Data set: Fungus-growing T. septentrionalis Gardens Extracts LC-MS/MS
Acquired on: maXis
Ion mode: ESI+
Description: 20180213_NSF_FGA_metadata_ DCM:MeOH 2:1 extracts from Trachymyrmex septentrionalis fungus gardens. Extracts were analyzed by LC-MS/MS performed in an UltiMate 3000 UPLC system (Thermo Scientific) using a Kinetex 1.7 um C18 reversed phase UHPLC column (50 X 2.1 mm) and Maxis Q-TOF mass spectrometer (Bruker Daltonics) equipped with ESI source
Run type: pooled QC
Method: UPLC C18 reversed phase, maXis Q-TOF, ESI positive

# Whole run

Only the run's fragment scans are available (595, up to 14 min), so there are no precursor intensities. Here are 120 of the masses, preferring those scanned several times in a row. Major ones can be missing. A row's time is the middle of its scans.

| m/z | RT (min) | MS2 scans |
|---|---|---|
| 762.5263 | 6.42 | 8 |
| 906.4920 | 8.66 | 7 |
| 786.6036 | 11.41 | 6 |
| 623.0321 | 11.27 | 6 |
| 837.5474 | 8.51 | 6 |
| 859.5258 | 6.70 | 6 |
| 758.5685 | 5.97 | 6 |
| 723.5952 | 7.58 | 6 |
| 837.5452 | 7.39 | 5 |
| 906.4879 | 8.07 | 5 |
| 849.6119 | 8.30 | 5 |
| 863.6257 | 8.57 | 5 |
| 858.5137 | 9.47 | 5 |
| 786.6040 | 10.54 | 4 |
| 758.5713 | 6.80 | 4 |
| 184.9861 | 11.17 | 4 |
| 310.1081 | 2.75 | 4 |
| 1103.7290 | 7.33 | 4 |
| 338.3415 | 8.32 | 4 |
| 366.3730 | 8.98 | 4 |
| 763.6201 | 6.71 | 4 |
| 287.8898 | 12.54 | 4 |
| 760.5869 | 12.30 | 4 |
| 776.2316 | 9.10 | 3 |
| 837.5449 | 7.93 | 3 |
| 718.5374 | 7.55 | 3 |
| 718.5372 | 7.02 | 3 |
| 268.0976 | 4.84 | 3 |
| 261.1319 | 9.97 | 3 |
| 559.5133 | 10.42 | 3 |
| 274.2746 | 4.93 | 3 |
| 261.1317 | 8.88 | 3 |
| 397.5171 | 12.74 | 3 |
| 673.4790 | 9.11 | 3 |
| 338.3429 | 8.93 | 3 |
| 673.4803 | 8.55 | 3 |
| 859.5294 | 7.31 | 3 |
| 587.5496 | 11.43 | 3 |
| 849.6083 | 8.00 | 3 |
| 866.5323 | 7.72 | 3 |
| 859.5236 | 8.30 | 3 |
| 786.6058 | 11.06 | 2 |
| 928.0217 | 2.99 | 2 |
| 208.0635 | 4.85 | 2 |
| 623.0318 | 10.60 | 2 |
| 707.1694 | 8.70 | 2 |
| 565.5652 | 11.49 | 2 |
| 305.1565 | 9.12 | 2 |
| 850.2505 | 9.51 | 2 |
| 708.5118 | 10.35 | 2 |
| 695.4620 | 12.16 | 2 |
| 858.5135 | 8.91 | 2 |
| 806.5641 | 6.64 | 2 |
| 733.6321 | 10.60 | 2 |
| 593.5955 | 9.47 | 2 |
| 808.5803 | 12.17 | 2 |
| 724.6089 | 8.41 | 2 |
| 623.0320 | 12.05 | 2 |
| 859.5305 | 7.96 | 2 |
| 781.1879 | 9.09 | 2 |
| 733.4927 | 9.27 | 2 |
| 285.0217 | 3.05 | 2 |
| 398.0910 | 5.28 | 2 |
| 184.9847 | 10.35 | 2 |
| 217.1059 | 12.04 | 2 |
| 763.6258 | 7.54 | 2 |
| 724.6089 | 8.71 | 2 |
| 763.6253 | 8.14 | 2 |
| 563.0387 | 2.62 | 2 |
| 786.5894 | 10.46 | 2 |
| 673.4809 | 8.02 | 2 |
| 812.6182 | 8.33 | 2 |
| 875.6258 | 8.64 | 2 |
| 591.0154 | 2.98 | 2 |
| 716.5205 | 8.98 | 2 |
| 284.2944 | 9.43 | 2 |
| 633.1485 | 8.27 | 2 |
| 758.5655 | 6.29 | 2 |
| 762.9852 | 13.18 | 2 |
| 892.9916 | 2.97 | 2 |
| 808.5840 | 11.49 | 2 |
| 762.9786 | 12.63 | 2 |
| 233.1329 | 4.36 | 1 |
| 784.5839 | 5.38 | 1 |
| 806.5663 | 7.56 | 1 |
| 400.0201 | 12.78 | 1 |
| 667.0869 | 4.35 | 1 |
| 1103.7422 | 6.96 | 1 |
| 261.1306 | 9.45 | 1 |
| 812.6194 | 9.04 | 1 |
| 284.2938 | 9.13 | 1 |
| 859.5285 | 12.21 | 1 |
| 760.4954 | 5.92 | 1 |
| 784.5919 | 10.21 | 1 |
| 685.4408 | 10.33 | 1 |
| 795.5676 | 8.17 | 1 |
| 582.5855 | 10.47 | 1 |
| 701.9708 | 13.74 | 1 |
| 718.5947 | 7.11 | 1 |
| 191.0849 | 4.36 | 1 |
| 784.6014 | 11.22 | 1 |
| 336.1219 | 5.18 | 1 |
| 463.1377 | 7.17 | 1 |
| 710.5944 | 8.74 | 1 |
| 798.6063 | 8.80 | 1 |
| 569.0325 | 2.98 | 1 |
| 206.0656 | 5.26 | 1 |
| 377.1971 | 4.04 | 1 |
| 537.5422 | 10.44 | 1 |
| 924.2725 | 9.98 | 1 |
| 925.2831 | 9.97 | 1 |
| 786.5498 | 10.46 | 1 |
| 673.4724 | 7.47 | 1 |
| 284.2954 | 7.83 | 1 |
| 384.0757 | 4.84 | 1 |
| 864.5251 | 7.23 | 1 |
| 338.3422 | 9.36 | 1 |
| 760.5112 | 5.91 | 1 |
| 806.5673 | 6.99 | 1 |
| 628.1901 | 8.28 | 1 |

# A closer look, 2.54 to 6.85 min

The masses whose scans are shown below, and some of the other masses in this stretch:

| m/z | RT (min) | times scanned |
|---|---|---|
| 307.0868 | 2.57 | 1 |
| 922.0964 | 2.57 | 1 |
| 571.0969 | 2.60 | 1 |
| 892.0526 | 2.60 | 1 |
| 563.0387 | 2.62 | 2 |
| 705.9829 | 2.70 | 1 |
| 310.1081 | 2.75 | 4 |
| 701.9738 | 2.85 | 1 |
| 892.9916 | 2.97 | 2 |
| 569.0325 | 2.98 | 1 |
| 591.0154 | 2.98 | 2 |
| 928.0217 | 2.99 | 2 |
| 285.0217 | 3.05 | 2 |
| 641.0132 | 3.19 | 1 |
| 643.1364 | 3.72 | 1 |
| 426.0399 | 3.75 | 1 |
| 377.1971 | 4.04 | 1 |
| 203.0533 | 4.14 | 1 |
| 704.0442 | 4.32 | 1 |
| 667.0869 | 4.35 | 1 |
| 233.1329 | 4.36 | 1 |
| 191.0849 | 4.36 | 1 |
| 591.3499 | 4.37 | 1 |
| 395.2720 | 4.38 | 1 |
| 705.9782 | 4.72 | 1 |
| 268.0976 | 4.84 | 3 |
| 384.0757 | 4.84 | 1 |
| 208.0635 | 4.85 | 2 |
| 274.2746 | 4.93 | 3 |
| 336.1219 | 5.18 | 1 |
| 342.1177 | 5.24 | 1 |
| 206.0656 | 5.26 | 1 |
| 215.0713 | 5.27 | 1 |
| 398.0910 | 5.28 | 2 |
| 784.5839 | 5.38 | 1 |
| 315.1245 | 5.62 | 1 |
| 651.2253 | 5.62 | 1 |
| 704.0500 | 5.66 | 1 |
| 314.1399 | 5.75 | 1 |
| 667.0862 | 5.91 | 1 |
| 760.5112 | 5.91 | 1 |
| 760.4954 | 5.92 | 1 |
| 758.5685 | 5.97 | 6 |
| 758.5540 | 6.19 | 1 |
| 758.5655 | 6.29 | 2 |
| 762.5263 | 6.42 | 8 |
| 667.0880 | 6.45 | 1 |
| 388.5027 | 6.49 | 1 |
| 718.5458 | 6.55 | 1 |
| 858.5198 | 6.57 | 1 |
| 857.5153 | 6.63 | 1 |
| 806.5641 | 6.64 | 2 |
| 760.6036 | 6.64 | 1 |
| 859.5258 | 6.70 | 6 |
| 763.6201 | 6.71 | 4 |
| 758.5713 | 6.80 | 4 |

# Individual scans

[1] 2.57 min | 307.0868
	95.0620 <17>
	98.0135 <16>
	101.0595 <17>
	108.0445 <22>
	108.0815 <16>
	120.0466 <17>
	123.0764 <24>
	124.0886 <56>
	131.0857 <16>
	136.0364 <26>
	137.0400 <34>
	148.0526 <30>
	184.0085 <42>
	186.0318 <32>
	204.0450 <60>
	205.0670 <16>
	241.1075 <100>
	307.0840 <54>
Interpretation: C13H15N4O3S+; most likely C13H14N4O3S as [M+H]+. No structure assigned. Estimated probability 0.75.
Peaks: 101.0595 = C5H9O2+; 108.0445 = C6H6NO+; 108.0815 = C7H10N+; 131.0857 = C10H11+; 148.0526 = C9H8O2+•; 186.0318 = C11H6O3+•; 204.0450 = C6H10N3O3S+; 241.1075 = C13H13N4O+; 307.0840 = C13H15N4O3S+ (precursor)

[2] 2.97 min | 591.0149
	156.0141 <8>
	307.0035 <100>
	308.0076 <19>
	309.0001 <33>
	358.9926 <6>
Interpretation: The ion is C20H18Cl2N8NaO4S2+. Estimated probability 0.97. Class: Benzene and substituted derivatives.

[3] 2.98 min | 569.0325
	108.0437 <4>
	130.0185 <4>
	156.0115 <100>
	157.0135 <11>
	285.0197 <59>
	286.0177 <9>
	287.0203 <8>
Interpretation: The ion is C20H19Cl2N8O4S2+. Estimated probability 1.00. Class: Benzene and substituted derivatives.
Peaks: 108.0437 = C6H6NO+

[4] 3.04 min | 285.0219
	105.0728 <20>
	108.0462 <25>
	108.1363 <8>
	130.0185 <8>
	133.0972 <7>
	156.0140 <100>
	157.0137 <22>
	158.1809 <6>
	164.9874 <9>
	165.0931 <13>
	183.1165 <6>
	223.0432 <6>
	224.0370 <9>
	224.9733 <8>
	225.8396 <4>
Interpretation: The ion is C10H10ClN4O2S+. A better scan would help confirm this. Some main peaks are unassigned, so the spectrum may be mixed.

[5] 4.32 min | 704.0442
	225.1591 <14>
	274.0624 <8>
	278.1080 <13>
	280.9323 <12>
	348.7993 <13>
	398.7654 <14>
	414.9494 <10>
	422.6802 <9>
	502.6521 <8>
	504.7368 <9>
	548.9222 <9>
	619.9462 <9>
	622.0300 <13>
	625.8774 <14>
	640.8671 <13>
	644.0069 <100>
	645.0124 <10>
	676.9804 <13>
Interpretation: Ranked ion formulas (unconfirmed): C19H22ClF3N3O20+, score 1.00. Top candidate: [M+H]+ of C19H21ClF3N3O20.

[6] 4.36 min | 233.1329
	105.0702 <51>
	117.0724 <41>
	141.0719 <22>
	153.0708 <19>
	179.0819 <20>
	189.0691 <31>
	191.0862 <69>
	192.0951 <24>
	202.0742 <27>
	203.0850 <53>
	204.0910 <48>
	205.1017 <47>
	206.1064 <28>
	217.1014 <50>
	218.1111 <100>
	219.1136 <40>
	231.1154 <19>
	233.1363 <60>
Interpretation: Mass differences fit C2H4 to 205.1017, C3H6 to 191.0862.

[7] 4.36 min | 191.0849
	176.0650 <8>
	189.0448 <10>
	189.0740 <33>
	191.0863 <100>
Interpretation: Best ion formula, uncertain: C15H11+. Possibly formed in the source.

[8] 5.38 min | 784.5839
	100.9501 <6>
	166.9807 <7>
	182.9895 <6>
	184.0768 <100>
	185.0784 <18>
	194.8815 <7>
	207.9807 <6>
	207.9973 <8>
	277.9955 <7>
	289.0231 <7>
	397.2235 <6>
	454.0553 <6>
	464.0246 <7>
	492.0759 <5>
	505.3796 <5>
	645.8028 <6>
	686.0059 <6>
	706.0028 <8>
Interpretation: Probably PC 36:3, C44H82NO8P, as [M+H]+. Estimated probability 0.76.
Peaks: 184.0768 = C12H10NO+; 505.3796 = C31H54O3P+

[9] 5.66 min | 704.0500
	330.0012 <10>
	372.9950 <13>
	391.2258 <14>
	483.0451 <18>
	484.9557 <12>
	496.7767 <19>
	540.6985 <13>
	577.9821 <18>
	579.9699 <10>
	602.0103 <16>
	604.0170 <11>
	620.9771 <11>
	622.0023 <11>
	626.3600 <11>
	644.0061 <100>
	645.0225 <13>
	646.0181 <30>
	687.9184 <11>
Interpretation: Best formula C18H20F3N3O23 as [M+H]+; not identified further.
Peaks: 602.0103 = C15H15F3NO21+; 620.9771 = C13H12F3N2O23+; 644.0061 = C16H15F3N2O22+•; 646.0181 = C16H17F3N2O22+•

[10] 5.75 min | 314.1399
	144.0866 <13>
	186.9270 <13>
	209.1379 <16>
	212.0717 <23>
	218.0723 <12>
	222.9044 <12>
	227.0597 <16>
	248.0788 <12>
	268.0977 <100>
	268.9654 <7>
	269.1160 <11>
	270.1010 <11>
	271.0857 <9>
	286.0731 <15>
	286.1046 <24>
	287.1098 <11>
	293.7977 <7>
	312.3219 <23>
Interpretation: [M+H]+ of C18H19NO4, probably Coumarin 314, CCOC(=O)c1cc2cc3c4c(c2oc1=O)CCCN4CCC3.

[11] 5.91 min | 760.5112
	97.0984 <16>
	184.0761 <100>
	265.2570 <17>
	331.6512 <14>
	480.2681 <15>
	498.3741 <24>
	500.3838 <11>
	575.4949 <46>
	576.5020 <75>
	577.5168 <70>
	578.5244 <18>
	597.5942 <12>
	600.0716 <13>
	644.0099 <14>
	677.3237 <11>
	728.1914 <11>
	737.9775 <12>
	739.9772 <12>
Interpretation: Probably PS 34:2, C40H74NO10P, as [M+H]+. Estimated probability 0.74.
Peaks: 184.0761 = C12H10NO+; 498.3741 = C28H53NO4P+; 500.3838 = C28H55NO4P+; 576.5020 = C36H66NO4+; 577.5168 = C37H69O4+

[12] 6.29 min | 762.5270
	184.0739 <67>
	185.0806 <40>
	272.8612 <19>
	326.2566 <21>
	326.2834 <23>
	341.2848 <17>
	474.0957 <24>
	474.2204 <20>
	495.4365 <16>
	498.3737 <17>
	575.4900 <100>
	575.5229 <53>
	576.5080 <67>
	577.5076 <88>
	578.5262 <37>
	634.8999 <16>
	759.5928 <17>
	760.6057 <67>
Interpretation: Best ion formula, uncertain: C40H77NO10P+. Estimated probability 0.81. Class: Glycerophospholipids.
Peaks: 184.0739 = C5H15NO4P+; 185.0806 = C9H13O4+; 326.2834 = C23H36N+; 341.2848 = C24H37O+; 498.3737 = C28H53NO4P+; 575.4900 = C33H67O7+; 575.5229 = C34H71O6+; 576.5080 = C33H71NO4P+; 578.5262 = C33H73NO4P+

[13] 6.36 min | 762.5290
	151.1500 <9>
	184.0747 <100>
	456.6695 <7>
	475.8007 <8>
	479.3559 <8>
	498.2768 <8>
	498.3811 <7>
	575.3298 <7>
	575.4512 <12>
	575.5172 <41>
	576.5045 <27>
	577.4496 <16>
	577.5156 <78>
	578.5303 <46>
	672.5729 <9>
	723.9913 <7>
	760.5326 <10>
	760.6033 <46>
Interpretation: [M+H]+ of PS 34:1, C40H76NO10P (rule-based lipid annotation).
Peaks: 498.3811 = C28H52NO6+; 575.5172 = C34H72O4P+; 578.5303 = C33H73NO4P+

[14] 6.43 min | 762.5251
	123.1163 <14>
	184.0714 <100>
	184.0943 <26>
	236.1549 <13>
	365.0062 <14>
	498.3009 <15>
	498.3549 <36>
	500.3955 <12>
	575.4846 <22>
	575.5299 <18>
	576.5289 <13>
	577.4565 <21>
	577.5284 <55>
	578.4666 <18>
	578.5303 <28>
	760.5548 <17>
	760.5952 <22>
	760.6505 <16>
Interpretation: Best ion formula, uncertain: C40H77NO10P+. Estimated probability 0.86. Class: Glycerophospholipids.
Peaks: 123.1163 = C9H15+; 498.3549 = C24H53NO7P+; 500.3955 = C28H54NO6+; 577.4565 = C32H66O6P+; 577.5284 = C34H74O4P+; 578.5303 = C33H73NO4P+

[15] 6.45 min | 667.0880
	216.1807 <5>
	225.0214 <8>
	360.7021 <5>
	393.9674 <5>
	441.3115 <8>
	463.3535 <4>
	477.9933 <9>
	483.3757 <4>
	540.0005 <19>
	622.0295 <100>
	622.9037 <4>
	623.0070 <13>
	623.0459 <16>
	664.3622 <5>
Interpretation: Mass differences fit C2H7N to 622.0295.

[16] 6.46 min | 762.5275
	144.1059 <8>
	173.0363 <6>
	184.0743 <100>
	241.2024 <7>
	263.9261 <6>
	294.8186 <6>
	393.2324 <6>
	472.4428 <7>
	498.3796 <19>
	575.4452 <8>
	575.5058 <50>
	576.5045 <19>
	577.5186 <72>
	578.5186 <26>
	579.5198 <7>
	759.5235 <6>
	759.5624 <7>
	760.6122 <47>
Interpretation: [M+H]+ of PS 34:1, C40H76NO10P (rule-based lipid annotation). Sum composition; the individual chains are not resolved.
Peaks: 173.0363 = C7H10O3P+; 498.3796 = C28H52NO6+; 575.4452 = C32H64O6P+; 575.5058 = C37H67O4+; 577.5186 = C37H69O4+

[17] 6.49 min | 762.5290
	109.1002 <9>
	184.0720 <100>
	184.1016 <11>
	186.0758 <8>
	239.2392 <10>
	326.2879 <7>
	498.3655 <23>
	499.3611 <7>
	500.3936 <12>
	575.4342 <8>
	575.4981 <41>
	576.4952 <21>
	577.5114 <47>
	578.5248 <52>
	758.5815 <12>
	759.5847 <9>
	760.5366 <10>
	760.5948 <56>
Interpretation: C40H77NO10P+; most likely C40H76NO10P as [M+H]+. No structure assigned. Estimated probability 0.96. Class: Glycerophospholipids.
Peaks: 109.1002 = C8H13+; 184.0720 = C5H15NO4P+; 499.3611 = C28H51O7+; 500.3936 = C28H54NO6+; 578.5248 = C33H73NO4P+

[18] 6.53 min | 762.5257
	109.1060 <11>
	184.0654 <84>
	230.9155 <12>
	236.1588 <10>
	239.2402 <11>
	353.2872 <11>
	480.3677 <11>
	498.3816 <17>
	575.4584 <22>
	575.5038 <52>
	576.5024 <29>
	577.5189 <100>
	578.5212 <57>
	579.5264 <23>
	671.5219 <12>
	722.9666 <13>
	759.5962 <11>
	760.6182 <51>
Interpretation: Lipid: PS 34:1 (C40H76NO10P, [M+H]+).
Peaks: 480.3677 = C28H50NO5+; 498.3816 = C28H52NO6+; 575.4584 = C35H61NO5+•; 575.5038 = C37H67O4+; 576.5024 = C36H66NO4+; 577.5189 = C37H69O4+

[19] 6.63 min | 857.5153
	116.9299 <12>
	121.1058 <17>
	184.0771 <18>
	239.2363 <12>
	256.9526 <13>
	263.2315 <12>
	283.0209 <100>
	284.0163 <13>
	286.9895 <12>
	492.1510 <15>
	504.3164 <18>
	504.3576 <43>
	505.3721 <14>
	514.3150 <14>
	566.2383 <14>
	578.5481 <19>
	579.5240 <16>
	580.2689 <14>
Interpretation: A weak lead: PI 34:2, C43H79O13P, [M+Na]+. Estimated probability 0.57.
Peaks: 239.2363 = C16H31O+; 505.3721 = C27H53O8+; 580.2689 = C26H45O12P+•

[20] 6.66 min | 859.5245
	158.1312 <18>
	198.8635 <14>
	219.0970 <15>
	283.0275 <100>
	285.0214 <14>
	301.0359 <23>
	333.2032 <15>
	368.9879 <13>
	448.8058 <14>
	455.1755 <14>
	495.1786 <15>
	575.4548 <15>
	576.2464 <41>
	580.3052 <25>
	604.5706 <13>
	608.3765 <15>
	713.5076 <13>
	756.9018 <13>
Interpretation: Best ion formula, uncertain: C43H81NaO13P+. A better scan would help confirm this.

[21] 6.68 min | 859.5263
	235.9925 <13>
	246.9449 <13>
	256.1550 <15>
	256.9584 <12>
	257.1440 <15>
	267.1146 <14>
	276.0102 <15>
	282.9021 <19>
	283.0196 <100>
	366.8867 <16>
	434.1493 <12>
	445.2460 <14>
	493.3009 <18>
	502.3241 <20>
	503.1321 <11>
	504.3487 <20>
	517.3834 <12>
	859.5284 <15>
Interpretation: Best ion formula, uncertain: C43H81NaO13P+. Estimated probability 0.57.
Peaks: 517.3834 = C30H54NaO5+; 859.5284 = C43H81NaO13P+ (precursor)

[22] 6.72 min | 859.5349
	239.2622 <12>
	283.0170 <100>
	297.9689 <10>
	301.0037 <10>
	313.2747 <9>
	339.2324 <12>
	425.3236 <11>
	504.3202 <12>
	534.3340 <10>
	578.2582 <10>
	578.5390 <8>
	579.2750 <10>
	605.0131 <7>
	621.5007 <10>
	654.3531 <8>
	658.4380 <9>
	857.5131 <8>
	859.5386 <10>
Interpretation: A weak lead: PI 34:1, C43H81O13P, [M+Na]+. A better scan would help confirm this. Estimated probability 0.68.
Peaks: 313.2747 = C19H37O3+; 859.5386 = C43H81NaO13P+ (precursor)

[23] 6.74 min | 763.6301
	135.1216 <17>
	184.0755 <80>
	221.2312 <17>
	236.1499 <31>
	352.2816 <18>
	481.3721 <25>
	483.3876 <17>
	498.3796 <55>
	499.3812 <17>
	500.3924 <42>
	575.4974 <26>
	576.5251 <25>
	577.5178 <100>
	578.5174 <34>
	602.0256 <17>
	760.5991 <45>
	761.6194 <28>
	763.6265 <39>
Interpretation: Best ion formula, uncertain: C42H88N2O7P+.

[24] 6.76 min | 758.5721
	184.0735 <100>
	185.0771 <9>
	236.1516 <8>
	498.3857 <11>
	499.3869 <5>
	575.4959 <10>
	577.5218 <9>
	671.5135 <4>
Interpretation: Fragments are those of a phosphatidylcholine. Mass fits PC 34:2, C42H80NO8P, as [M+H]+.
Peaks: 184.0735 = C5H15NO4P+; 577.5218 = C37H69O4+

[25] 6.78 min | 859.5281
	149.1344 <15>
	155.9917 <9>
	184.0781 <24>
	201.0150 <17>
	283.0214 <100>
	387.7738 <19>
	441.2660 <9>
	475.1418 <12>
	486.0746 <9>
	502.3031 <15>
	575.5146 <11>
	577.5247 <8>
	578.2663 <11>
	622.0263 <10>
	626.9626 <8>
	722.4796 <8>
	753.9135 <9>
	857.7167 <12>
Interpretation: Probably PI 34:1, C43H81O13P, as [M+Na]+. Estimated probability 0.74.

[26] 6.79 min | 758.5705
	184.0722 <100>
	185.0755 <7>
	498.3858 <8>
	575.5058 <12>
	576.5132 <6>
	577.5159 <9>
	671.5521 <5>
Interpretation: PC 34:2, C42H80NO8P, [M+H]+; phosphatidylcholine by its class-specific fragments.
Peaks: 184.0722 = C5H15NO4P+; 575.5058 = C37H67O4+

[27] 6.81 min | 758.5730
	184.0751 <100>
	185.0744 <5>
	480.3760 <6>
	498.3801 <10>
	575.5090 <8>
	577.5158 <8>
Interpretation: phosphatidylcholine; PC 34:2; C42H80NO8P; [M+H]+.
Peaks: 184.0751 = C12H10NO+

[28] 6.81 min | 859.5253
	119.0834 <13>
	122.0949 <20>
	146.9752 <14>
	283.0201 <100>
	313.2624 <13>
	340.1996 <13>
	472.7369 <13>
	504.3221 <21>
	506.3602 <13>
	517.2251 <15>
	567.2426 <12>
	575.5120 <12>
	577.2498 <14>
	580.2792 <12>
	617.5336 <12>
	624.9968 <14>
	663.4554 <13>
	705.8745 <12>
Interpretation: A weak lead: PI 34:1, C43H81O13P, [M+Na]+. A better scan would help confirm this. Estimated probability 0.69.
Peaks: 617.5336 = C36H73O7+

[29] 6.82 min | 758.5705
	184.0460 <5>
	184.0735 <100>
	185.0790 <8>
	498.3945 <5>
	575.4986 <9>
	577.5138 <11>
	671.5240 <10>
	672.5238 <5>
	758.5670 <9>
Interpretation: [M+H]+ of PC 34:2, C42H80NO8P (rule-based lipid annotation). Only the total of carbons and double bonds is known.
Peaks: 184.0735 = C5H15NO4P+; 498.3945 = C25H57NO6P+; 758.5670 = C42H81NO8P+ (precursor)

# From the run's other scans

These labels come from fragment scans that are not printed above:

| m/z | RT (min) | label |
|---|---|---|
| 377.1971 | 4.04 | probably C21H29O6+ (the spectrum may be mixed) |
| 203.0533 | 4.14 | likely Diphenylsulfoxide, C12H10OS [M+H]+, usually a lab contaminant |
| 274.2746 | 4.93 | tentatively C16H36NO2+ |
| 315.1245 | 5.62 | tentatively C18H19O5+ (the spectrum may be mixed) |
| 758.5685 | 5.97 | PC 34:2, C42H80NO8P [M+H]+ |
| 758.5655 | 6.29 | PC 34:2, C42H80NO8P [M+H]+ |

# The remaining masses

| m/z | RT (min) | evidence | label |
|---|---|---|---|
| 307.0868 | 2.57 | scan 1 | probably C13H14N4O3S [M+H]+ |
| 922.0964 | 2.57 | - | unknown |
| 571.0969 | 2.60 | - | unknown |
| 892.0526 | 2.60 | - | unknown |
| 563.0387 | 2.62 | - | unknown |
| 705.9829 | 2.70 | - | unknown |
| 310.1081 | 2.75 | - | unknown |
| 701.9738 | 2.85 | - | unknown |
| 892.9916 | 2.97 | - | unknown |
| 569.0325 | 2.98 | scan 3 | C20H19Cl2N8O4S2+ |
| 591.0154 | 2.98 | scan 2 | C20H18Cl2N8NaO4S2+ |
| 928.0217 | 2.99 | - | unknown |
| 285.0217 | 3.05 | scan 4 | probably C10H10ClN4O2S+ (the spectrum may be mixed) |
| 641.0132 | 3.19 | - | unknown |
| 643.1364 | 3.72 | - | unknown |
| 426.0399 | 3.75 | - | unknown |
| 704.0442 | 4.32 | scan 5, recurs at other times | unknown (perhaps background, or a peak's tail) |
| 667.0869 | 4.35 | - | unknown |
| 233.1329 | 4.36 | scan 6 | unknown |
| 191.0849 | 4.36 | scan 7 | tentatively C15H11+ |
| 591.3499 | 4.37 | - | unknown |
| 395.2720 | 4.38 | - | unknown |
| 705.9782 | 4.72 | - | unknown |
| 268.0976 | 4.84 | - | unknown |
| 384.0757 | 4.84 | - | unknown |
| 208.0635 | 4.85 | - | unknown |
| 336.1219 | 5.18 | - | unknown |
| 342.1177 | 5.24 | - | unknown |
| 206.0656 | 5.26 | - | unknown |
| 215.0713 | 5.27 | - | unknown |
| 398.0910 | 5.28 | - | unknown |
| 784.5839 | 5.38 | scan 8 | likely PC 36:3, C44H82NO8P [M+H]+ |
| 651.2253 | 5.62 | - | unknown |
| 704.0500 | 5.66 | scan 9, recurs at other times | probably C18H20F3N3O23 [M+H]+ (perhaps background, or a peak's tail) |
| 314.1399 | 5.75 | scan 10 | likely Coumarin 314, C18H19NO4 [M+H]+, usually a lab contaminant |
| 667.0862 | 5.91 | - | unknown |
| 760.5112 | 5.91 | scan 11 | likely PS 34:2, C40H74NO10P [M+H]+ |
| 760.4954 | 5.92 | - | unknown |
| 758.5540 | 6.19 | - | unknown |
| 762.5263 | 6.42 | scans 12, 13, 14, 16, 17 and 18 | PS 34:1, C40H76NO10P [M+H]+ |
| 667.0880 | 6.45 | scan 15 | unknown |
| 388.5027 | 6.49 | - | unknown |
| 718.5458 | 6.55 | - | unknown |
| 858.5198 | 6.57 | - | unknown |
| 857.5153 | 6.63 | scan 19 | tentatively PI 34:2, C43H79O13P [M+Na]+ |
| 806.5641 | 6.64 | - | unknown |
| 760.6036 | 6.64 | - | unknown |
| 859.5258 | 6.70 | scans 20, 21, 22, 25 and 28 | likely PI 34:1, C43H81O13P [M+Na]+ |
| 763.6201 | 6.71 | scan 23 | tentatively C42H88N2O7P+ |
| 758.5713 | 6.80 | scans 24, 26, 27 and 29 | PC 34:2, C42H80NO8P [M+H]+ |